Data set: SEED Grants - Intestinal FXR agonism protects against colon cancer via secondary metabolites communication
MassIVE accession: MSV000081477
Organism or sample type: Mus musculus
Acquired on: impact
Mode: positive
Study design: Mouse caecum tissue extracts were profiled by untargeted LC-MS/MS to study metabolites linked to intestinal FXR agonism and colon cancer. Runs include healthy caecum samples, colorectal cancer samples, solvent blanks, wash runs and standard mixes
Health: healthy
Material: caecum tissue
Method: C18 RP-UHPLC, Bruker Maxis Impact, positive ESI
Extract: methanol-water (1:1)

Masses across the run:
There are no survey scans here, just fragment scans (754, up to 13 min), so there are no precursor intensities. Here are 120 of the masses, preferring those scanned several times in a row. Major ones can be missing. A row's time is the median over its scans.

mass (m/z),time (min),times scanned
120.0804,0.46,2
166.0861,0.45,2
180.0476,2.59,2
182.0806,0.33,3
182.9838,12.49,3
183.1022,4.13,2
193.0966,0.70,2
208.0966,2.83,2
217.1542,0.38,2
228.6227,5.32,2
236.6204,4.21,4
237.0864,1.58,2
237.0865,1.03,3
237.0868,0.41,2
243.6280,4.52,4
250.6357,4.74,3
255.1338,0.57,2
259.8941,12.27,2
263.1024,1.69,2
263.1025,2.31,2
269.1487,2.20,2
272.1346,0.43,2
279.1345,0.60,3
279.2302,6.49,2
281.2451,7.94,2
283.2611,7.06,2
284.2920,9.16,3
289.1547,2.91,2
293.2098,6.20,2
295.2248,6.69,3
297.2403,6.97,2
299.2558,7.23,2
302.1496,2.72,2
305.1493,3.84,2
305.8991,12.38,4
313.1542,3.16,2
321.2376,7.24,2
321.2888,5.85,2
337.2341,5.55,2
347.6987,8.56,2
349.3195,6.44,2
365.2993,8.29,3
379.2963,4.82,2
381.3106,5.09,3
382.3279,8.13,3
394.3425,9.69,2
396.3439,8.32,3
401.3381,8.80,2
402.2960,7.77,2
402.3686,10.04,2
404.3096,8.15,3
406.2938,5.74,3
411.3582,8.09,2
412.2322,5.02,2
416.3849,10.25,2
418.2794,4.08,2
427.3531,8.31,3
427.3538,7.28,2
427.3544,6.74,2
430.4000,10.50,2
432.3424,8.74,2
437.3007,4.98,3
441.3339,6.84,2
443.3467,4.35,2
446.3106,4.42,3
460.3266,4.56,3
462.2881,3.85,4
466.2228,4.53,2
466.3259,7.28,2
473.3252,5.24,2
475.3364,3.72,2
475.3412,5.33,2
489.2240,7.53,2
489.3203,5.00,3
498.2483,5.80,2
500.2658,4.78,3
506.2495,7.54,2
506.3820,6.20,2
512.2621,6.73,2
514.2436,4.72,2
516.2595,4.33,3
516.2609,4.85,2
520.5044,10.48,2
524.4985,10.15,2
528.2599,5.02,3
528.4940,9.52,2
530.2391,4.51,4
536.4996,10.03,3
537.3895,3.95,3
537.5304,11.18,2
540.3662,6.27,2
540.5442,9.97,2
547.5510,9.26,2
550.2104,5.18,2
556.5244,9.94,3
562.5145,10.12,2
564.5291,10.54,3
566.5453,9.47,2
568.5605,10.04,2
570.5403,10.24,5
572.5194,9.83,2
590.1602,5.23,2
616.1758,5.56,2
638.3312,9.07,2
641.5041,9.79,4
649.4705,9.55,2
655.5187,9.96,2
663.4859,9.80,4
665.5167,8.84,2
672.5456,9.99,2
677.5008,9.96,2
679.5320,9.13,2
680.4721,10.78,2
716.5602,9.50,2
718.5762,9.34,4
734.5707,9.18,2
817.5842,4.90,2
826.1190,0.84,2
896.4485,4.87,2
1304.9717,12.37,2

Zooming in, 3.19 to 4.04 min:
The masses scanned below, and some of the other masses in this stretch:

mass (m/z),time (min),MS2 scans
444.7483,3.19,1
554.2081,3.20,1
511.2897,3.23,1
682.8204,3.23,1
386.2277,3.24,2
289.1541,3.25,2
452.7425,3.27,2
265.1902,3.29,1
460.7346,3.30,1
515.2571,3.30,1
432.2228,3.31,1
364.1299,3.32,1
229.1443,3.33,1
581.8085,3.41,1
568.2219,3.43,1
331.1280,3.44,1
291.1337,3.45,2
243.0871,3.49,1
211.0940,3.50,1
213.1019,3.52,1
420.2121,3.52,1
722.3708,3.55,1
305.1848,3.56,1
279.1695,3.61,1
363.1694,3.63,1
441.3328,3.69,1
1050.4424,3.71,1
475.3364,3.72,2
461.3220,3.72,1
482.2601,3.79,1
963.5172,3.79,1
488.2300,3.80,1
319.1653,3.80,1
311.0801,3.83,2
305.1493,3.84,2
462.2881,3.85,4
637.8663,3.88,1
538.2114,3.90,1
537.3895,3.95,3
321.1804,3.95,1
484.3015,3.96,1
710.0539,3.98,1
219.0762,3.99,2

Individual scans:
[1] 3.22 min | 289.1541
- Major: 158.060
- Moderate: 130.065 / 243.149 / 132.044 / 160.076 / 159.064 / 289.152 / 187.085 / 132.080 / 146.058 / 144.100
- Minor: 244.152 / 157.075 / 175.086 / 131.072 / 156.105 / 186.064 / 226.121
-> C16H21N2O3+; most likely C16H20N2O3 as [M+H]+. No structure assigned. Class: Carboxylic acids and derivatives.
Assigned peaks: 130.065: C9H8N+; 132.044: C8H6NO+; 132.080: C9H10N+; 144.100: C7H14NO2+; 146.058: C9H8NO+; 157.075: C10H9N2+; 158.060: C10H8NO+; 160.076: C10H10NO+; 175.086: C10H11N2O+; 187.085: C11H11N2O+; 243.149: C15H19N2O+ (CH2O2 lost); 289.152: precursor

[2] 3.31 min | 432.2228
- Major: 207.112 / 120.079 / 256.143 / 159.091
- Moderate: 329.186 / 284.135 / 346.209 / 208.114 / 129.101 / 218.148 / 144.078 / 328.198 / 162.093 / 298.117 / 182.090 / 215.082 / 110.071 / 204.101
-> C21H30N5O5+; most likely C21H29N5O5 as [M+H]+. No structure assigned. A better scan would help confirm this.
Assigned peaks: 110.071: C5H8N3+; 120.079: C8H10N+; 129.101: C6H13N2O+; 159.091: C10H11N2+; 204.101: C12H14NO2+; 207.112: C11H15N2O2+; 218.148: C9H20N3O3+; 256.143: C15H18N3O+; 329.186: C19H25N2O3+

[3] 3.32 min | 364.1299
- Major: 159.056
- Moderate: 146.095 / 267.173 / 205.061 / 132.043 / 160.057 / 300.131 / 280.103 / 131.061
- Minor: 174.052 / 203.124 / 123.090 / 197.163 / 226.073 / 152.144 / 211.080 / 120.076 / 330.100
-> Fragments with one fitting formula: 152.144 C10H18N+. Candidate ion formulas, none certain: C17H22N3O4S+, score 0.44.

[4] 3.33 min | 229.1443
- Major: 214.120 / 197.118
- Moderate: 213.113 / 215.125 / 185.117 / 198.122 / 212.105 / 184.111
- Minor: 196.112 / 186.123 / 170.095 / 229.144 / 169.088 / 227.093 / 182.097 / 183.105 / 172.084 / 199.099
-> Losses from the precursor: CH4O to 197.118. Candidate ion formulas, none certain: C12H21O4+, score 0.48.

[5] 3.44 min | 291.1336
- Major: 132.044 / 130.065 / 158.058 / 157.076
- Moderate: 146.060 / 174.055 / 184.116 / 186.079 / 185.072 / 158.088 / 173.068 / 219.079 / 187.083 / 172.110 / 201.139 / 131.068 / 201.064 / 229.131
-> C15H19N2O4+; most likely C15H18N2O4 as [M+H]+. No structure assigned.
Assigned peaks: 130.065: C9H8N+; 132.044: C8H6NO+; 146.060: C9H8NO+; 157.076: C10H9N2+; 158.058: C10H8NO+; 172.110: C12H14N+; 173.068: C10H9N2O+; 174.055: C10H8NO2+; 185.072: C11H9N2O+; 201.064: C11H9N2O2+ (C4H10O2 lost); 201.139: C13H17N2+ (C2H2O4 lost); 229.131: C14H17N2O+ (CH2O3 lost)

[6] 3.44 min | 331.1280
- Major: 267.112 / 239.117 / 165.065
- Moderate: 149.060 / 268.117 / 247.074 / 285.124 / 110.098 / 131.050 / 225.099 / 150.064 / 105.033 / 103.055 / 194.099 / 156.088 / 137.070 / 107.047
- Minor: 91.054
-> Formula C17H18N2O5 ([M+H]+), rings plus double bonds: 10. No structure assigned.
Assigned peaks: 91.054: C7H7+; 103.055: C8H7+; 105.033: C7H5O+; 107.047: C7H7O+; 131.050: C9H7O+; 137.070: C7H9N2O+; 149.060: C9H9O2+; 165.065: C8H9N2O2+; 239.117: C15H15N2O+ (C2H4O4 lost); 267.112: C16H15N2O2+ (CH2O2 + H2O lost); 285.124: C16H17N2O3+ (CH2O2 lost)

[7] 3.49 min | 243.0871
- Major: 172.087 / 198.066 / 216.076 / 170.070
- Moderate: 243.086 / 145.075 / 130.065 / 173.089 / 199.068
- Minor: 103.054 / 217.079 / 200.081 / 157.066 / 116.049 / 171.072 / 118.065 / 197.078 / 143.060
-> Putatively lumichrome (C12H10N4O2, [M+H]+): Cc1cc2nc3[nH]c(=O)[nH]c(=O)c3nc2cc1C.
Assigned peaks: 103.054: C8H7+; 118.065: C8H8N+; 130.065: C9H8N+; 145.075: C9H9N2+ (C3H2N2O2 lost); 170.070: C10H8N3+ (C2H3NO2 lost); 172.087: C10H10N3+ (C2HNO2 lost); 198.066: C11H8N3O+ (CH3NO lost); 200.081: C11H10N3O+ (HNCO lost); 216.076: C11H10N3O2+ (HCN lost); 243.086: precursor

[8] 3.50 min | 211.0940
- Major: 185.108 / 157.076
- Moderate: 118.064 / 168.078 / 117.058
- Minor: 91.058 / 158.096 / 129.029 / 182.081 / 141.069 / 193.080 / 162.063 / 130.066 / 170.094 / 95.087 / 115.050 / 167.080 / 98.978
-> Best ion formula, uncertain: C11H15O4+. A better scan would help confirm this. Much of the strong signal is not assigned to this ion.

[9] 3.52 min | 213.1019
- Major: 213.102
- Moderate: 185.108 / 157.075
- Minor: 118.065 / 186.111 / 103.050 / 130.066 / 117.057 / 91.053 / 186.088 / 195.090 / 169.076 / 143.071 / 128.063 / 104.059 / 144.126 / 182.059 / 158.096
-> C13H13N2O+; most likely C13H12N2O as [M+H]+. No structure assigned.
Assigned peaks: 91.053: C7H7+; 118.065: C8H8N+ (C5H5NO lost); 130.066: C9H8N+ (C4H5NO lost); 157.075: C10H9N2+ (C3H4O lost); 158.096: C11H12N+ (C2HNO lost); 169.076: C11H9N2+ (C2H4O lost); 182.059: C12H8NO+ (CH5N lost); 185.108: C12H13N2+ (CO lost); 186.088: C12H12NO+ (HCN lost); 195.090: C13H11N2+ (H2O lost); 213.102: precursor

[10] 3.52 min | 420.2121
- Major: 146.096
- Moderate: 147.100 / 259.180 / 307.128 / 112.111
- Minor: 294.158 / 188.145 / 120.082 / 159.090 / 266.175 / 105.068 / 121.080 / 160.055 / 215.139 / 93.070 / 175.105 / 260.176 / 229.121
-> Best ion formula, uncertain: C21H30N3O6+.
Assigned peaks: 93.070: C7H9+; 105.068: C8H9+; 112.111: C7H14N+; 146.096: C10H12N+; 159.090: C10H11N2+; 175.105: C7H15N2O3+; 215.139: C10H19N2O3+; 229.121: C15H17O2+; 259.180: C16H23N2O+; 260.176: C15H22N3O+; 266.175: C15H24NO3+; 294.158: C18H20N3O+

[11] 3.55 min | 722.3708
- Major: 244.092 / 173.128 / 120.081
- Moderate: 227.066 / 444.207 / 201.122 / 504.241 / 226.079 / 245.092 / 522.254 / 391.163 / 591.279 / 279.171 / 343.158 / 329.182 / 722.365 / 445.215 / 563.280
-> C33H52N7O11+; most likely C33H51N7O11 as [M+H]+. No structure assigned. A better scan would help confirm this.
Assigned peaks: 120.081: C8H10N+; 173.128: C8H17N2O2+; 201.122: C9H17N2O3+; 245.092: C13H13N2O3+; 722.365: precursor

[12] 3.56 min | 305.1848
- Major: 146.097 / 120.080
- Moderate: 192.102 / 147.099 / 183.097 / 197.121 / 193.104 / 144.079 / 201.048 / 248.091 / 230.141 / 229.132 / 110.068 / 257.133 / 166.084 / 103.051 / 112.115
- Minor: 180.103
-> Best ion formula, uncertain: C17H25N2O3+.
Assigned peaks: 103.051: C3H7N2O2+; 120.080: C8H10N+; 144.079: C10H10N+; 146.097: C10H12N+; 166.084: C9H12NO2+; 192.102: C11H14NO2+; 229.132: C14H17N2O+ (C3H8O2 lost)

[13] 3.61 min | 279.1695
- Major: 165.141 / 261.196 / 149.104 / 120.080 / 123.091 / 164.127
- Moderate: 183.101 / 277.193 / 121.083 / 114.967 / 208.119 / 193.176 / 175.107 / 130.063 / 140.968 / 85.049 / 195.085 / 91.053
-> Ion formula C15H23N2O3+; adduct and structure open. A better scan would help confirm this.

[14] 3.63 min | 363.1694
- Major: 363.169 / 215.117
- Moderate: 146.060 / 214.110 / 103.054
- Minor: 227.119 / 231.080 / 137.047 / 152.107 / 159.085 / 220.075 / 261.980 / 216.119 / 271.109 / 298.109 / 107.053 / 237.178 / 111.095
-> Best ion formula, uncertain: C22H23N2O3+. A better scan would help confirm this.
Assigned peaks: 103.054: C8H7+; 146.060: C9H8NO+; 152.107: C9H14NO+; 215.117: C13H15N2O+; 220.075: C15H10NO+; 227.119: C14H15N2O+; 231.080: C17H11O+; 363.169: precursor

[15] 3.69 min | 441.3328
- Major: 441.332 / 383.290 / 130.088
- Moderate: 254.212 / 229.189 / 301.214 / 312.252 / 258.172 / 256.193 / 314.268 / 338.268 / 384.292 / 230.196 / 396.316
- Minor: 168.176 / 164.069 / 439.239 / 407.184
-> Not annotated.

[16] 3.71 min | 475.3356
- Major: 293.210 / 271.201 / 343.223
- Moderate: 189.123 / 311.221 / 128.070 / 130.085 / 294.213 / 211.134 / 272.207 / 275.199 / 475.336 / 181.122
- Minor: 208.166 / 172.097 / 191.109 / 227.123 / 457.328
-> No annotation.

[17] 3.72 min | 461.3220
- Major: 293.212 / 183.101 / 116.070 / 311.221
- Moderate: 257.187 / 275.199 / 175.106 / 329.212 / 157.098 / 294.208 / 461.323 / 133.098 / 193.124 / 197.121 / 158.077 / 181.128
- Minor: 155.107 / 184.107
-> Fragments with one fitting formula: 155.107 C9H15O2+, 116.070 C5H10NO2+.

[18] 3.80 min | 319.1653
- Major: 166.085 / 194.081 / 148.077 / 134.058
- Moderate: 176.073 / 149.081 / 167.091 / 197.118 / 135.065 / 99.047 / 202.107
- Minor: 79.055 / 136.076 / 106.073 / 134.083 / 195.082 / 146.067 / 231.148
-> C17H23N2O4+; most likely C17H22N2O4 as [M+H]+. No structure assigned.
Assigned peaks: 79.055: C6H7+; 134.058: C8H8NO+; 135.065: C5H11O4+; 136.076: C8H10NO+; 148.077: C9H10NO+; 166.085: C9H12NO2+; 194.081: C10H12NO3+; 202.107: C9H16NO4+; 231.148: C14H19N2O+ (C3H4O3 lost)

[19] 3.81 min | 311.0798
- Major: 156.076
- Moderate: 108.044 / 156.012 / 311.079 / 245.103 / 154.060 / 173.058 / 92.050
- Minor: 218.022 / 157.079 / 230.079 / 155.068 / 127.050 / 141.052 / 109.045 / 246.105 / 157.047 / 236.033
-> Likely Sulfadimethoxine, COc1cc(NS(=O)(=O)c2ccc(N)cc2)nc(OC)n1 (C12H14N4O4S, [M+H]+).
Assigned peaks: 92.050: C6H6N+ (*c1ccc(N)cc1); 108.044: C6H6NO+; 127.050: C5H7N2O2+; 154.060: C6H8N3O2+ (*Nc1cc(OC)nc(OC)n1); 156.012: C6H6NO2S+ (*S(=O)(=O)c1ccc(N)cc1); 156.076: C6H10N3O2+ (*Nc1cc(OC)nc(OC)n1); 218.022: C6H8N3O4S+ (*S(=O)(=O)Nc1cc(OC)nc(OC)n1); 245.103: C12H13N4O2+ (H2O2S lost); 311.079: precursor
Possible structures for C12H14N4O4S [M+H]+ (probability): Sulfadimethoxine, COc1cc(NS(=O)(=O)c2ccc(N)cc2)nc(OC)n1: 78%; sulphamoprine, COc1cc(OC)nc(NS(=O)(=O)c2ccc(N)cc2)n1: 9%; Sulfadoxine, COc1ncnc(NS(=O)(=O)c2ccc(N)cc2)c1OC: 5%; something else: 8%

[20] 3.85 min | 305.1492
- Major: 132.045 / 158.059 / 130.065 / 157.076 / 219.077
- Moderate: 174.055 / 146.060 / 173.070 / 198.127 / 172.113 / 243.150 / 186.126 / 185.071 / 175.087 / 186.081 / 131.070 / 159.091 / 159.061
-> C16H21N2O4+; most likely C16H20N2O4 as [M+H]+. No structure assigned.
Assigned peaks: 130.065: C9H8N+; 132.045: C8H6NO+; 146.060: C9H8NO+; 157.076: C10H9N2+; 158.059: C10H8NO+; 159.091: C10H11N2+; 172.113: C12H14N+; 173.070: C10H9N2O+; 174.055: C10H8NO2+; 175.087: C10H11N2O+; 185.071: C11H9N2O+; 186.126: C13H16N+; 198.127: C14H16N+; 243.150: C15H19N2O+ (CH2O3 lost)

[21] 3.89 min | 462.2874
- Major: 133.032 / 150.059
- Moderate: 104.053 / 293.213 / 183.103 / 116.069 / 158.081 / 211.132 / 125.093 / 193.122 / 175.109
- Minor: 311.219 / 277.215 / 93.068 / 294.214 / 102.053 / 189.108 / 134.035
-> Best ion formula, uncertain: C23H44NO6S+.
Assigned peaks: 93.068: C7H9+; 102.053: C4H8NO2+; 104.053: C4H10NS+; 116.069: C5H10NO2+; 133.032: C5H9O2S+; 150.059: C5H12NO2S+; 158.081: C7H12NO3+; 175.109: C12H15O+; 193.122: C12H17O2+; 211.132: C12H19O3+; 277.215: C18H29O2+; 311.219: C18H31O4+

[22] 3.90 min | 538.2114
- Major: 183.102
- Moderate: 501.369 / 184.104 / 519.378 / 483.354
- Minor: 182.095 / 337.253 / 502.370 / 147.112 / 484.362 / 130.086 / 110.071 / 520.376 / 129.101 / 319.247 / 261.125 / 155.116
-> Best ion formula, uncertain: C22H36NO14+. A better scan would help confirm this.
Assigned peaks: 182.095: C13H12N+; 183.102: C10H15O3+

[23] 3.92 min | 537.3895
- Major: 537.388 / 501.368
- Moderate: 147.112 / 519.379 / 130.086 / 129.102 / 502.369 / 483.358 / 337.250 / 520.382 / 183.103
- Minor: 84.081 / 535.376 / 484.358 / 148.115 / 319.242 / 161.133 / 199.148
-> C30H53N2O6+; most likely C30H52N2O6 as [M+H]+. No structure assigned.
Assigned peaks: 84.081: C5H10N+; 129.102: C6H13N2O+; 130.086: C6H12NO2+; 147.112: C6H15N2O2+; 161.133: C12H17+; 199.148: C15H19+; 337.250: C19H33N2O3+; 483.358: C30H47N2O3+ (3 H2O lost); 484.358: C27H50NO6+ (C3H3N lost); 501.368: C30H49N2O4+ (2 H2O lost); 519.379: C30H51N2O5+ (H2O lost); 537.388: precursor

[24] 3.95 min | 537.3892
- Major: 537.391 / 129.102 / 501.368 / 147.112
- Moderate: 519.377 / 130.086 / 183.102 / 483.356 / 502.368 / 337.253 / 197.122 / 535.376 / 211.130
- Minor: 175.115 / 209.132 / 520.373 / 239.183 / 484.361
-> C30H53N2O6+; most likely C30H52N2O6 as [M+H]+. No structure assigned.
Assigned peaks: 129.102: C6H13N2O+; 130.086: C6H12NO2+; 147.112: C6H15N2O2+; 183.102: C10H15O3+; 209.132: C16H17+; 337.253: C17H37O6+; 483.356: C30H47N2O3+ (3 H2O lost); 501.368: C30H49N2O4+ (2 H2O lost); 519.377: C30H51N2O5+ (H2O lost); 537.391: precursor

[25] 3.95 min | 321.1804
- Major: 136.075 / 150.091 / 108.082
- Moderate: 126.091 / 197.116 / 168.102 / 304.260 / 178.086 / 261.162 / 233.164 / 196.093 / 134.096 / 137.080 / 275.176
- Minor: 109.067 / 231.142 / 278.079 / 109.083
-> C17H25N2O4+; most likely C17H24N2O4 as [M+H]+. No structure assigned.
Assigned peaks: 126.091: C7H12NO+; 134.096: C9H12N+; 136.075: C8H10NO+; 150.091: C9H12NO+; 168.102: C9H14NO2+; 178.086: C10H12NO2+; 197.116: C11H17O3+; 233.164: C14H21N2O+ (C3H4O3 lost); 275.176: C16H23N2O2+ (CH2O2 lost)

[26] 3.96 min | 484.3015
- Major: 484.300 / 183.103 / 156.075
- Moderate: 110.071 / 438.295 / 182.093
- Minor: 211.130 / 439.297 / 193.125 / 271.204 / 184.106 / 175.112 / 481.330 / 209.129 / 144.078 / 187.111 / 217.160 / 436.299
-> Losses from the precursor: CH2O2 to 438.295.

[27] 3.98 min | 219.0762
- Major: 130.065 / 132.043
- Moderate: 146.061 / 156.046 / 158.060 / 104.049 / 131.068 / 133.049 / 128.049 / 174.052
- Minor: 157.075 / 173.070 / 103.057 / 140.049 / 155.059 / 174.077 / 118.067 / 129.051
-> C11H11N2O3+; most likely C11H10N2O3 as [M+H]+. No structure assigned.
Assigned peaks: 104.049: C7H6N+; 128.049: C9H6N+ (C2H5NO3 lost); 130.065: C9H8N+ (C2H3NO3 lost); 132.043: C8H6NO+ (C3H5NO2 lost); 140.049: C10H6N+ (CH5NO3 lost); 146.061: C9H8NO+ (C2H3NO2 lost); 155.059: C10H7N2+ (CH2O2 + H2O lost); 156.046: C10H6NO+ (CH5NO2 lost); 157.075: C10H9N2+ (CH2O3 lost); 158.060: C10H8NO+ (CH3NO2 lost); 173.070: C10H9N2O+ (CH2O2 lost); 174.052: C10H8NO2+ (CH3NO lost)

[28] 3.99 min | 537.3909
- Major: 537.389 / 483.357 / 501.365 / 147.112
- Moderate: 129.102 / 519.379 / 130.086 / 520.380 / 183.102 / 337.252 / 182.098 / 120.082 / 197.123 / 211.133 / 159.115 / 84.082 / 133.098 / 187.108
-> C30H53N2O6+; most likely C30H52N2O6 as [M+H]+. No structure assigned. Class: Steroids and steroid derivatives.
Assigned peaks: 120.082: C8H10N+; 129.102: C6H13N2O+; 130.086: C6H12NO2+; 133.098: C5H13N2O2+; 147.112: C6H15N2O2+; 159.115: C12H15+; 183.102: C10H15O3+; 187.108: C8H15N2O3+; 211.133: C12H19O3+; 483.357: C30H47N2O3+ (3 H2O lost); 501.365: C30H49N2O4+ (2 H2O lost); 519.379: C30H51N2O5+ (H2O lost); 537.389: precursor
Possible structures for C30H52N2O6 [M+H]+ (probability): Lys-CA, CC(CCC(=O)NC(CCCCN)C(=O)O)C1CCC2C3C(O)CC4CC(O)CCC4(C)C3CC(O)C12C: 9%; Lys-bMCA, CC(CCC(=O)NC(CCCCN)C(=O)O)C1CCC2C3C(O)C(O)C4CC(O)CCC4(C)C3CCC12C (in silico): 7%; something else: 84%

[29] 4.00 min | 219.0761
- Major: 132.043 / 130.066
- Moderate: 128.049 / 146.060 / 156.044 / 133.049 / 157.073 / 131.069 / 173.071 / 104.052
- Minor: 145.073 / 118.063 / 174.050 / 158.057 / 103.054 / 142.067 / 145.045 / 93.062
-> C11H11N2O3+; most likely C11H10N2O3 as [M+H]+. No structure assigned.
Assigned peaks: 103.054: C8H7+; 118.063: C8H8N+; 128.049: C9H6N+ (C2H5NO3 lost); 130.066: C9H8N+ (C2H3NO3 lost); 132.043: C8H6NO+ (C3H5NO2 lost); 146.060: C9H8NO+ (C2H3NO2 lost); 156.044: C10H6NO+ (CH5NO2 lost); 173.071: C10H9N2O+ (CH2O2 lost)

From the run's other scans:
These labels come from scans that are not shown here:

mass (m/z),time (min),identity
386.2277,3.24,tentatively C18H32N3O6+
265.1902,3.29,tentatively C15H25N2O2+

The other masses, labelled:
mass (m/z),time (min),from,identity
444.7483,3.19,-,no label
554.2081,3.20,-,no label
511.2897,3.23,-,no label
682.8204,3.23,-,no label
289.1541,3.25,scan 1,probably C16H20N2O3 [M+H]+
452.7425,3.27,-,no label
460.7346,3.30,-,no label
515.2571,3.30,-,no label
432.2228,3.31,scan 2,probably C21H29N5O5 [M+H]+
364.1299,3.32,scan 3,no label
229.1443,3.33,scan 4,no label
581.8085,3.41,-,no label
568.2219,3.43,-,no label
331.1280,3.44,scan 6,probably C17H18N2O5 [M+H]+
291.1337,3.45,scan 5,probably C15H18N2O4 [M+H]+
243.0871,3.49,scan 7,"putatively lumichrome, C12H10N4O2 [M+H]+"
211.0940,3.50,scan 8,tentatively C11H15O4+ (the spectrum may be mixed)
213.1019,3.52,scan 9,probably C13H12N2O [M+H]+
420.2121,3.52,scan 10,tentatively C21H30N3O6+
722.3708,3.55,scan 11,probably C33H51N7O11 [M+H]+
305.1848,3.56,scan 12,tentatively C17H25N2O3+
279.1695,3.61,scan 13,probably C15H23N2O3+
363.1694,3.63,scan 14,tentatively C22H23N2O3+
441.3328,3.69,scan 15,no label
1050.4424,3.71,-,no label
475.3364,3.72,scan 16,no label
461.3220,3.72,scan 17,no label
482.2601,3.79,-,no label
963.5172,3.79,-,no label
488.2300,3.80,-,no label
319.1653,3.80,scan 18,probably C17H22N2O4 [M+H]+
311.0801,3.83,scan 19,"likely Sulfadimethoxine, C12H14N4O4S [M+H]+, often an added standard"
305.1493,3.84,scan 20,probably C16H20N2O4 [M+H]+
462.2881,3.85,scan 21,tentatively C23H44NO6S+
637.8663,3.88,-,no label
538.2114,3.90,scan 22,tentatively C22H36NO14+
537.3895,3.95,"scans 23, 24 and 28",probably C30H52N2O6 [M+H]+
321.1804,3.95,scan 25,probably C17H24N2O4 [M+H]+
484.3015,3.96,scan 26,no label
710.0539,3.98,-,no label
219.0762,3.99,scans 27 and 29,probably C11H10N2O3 [M+H]+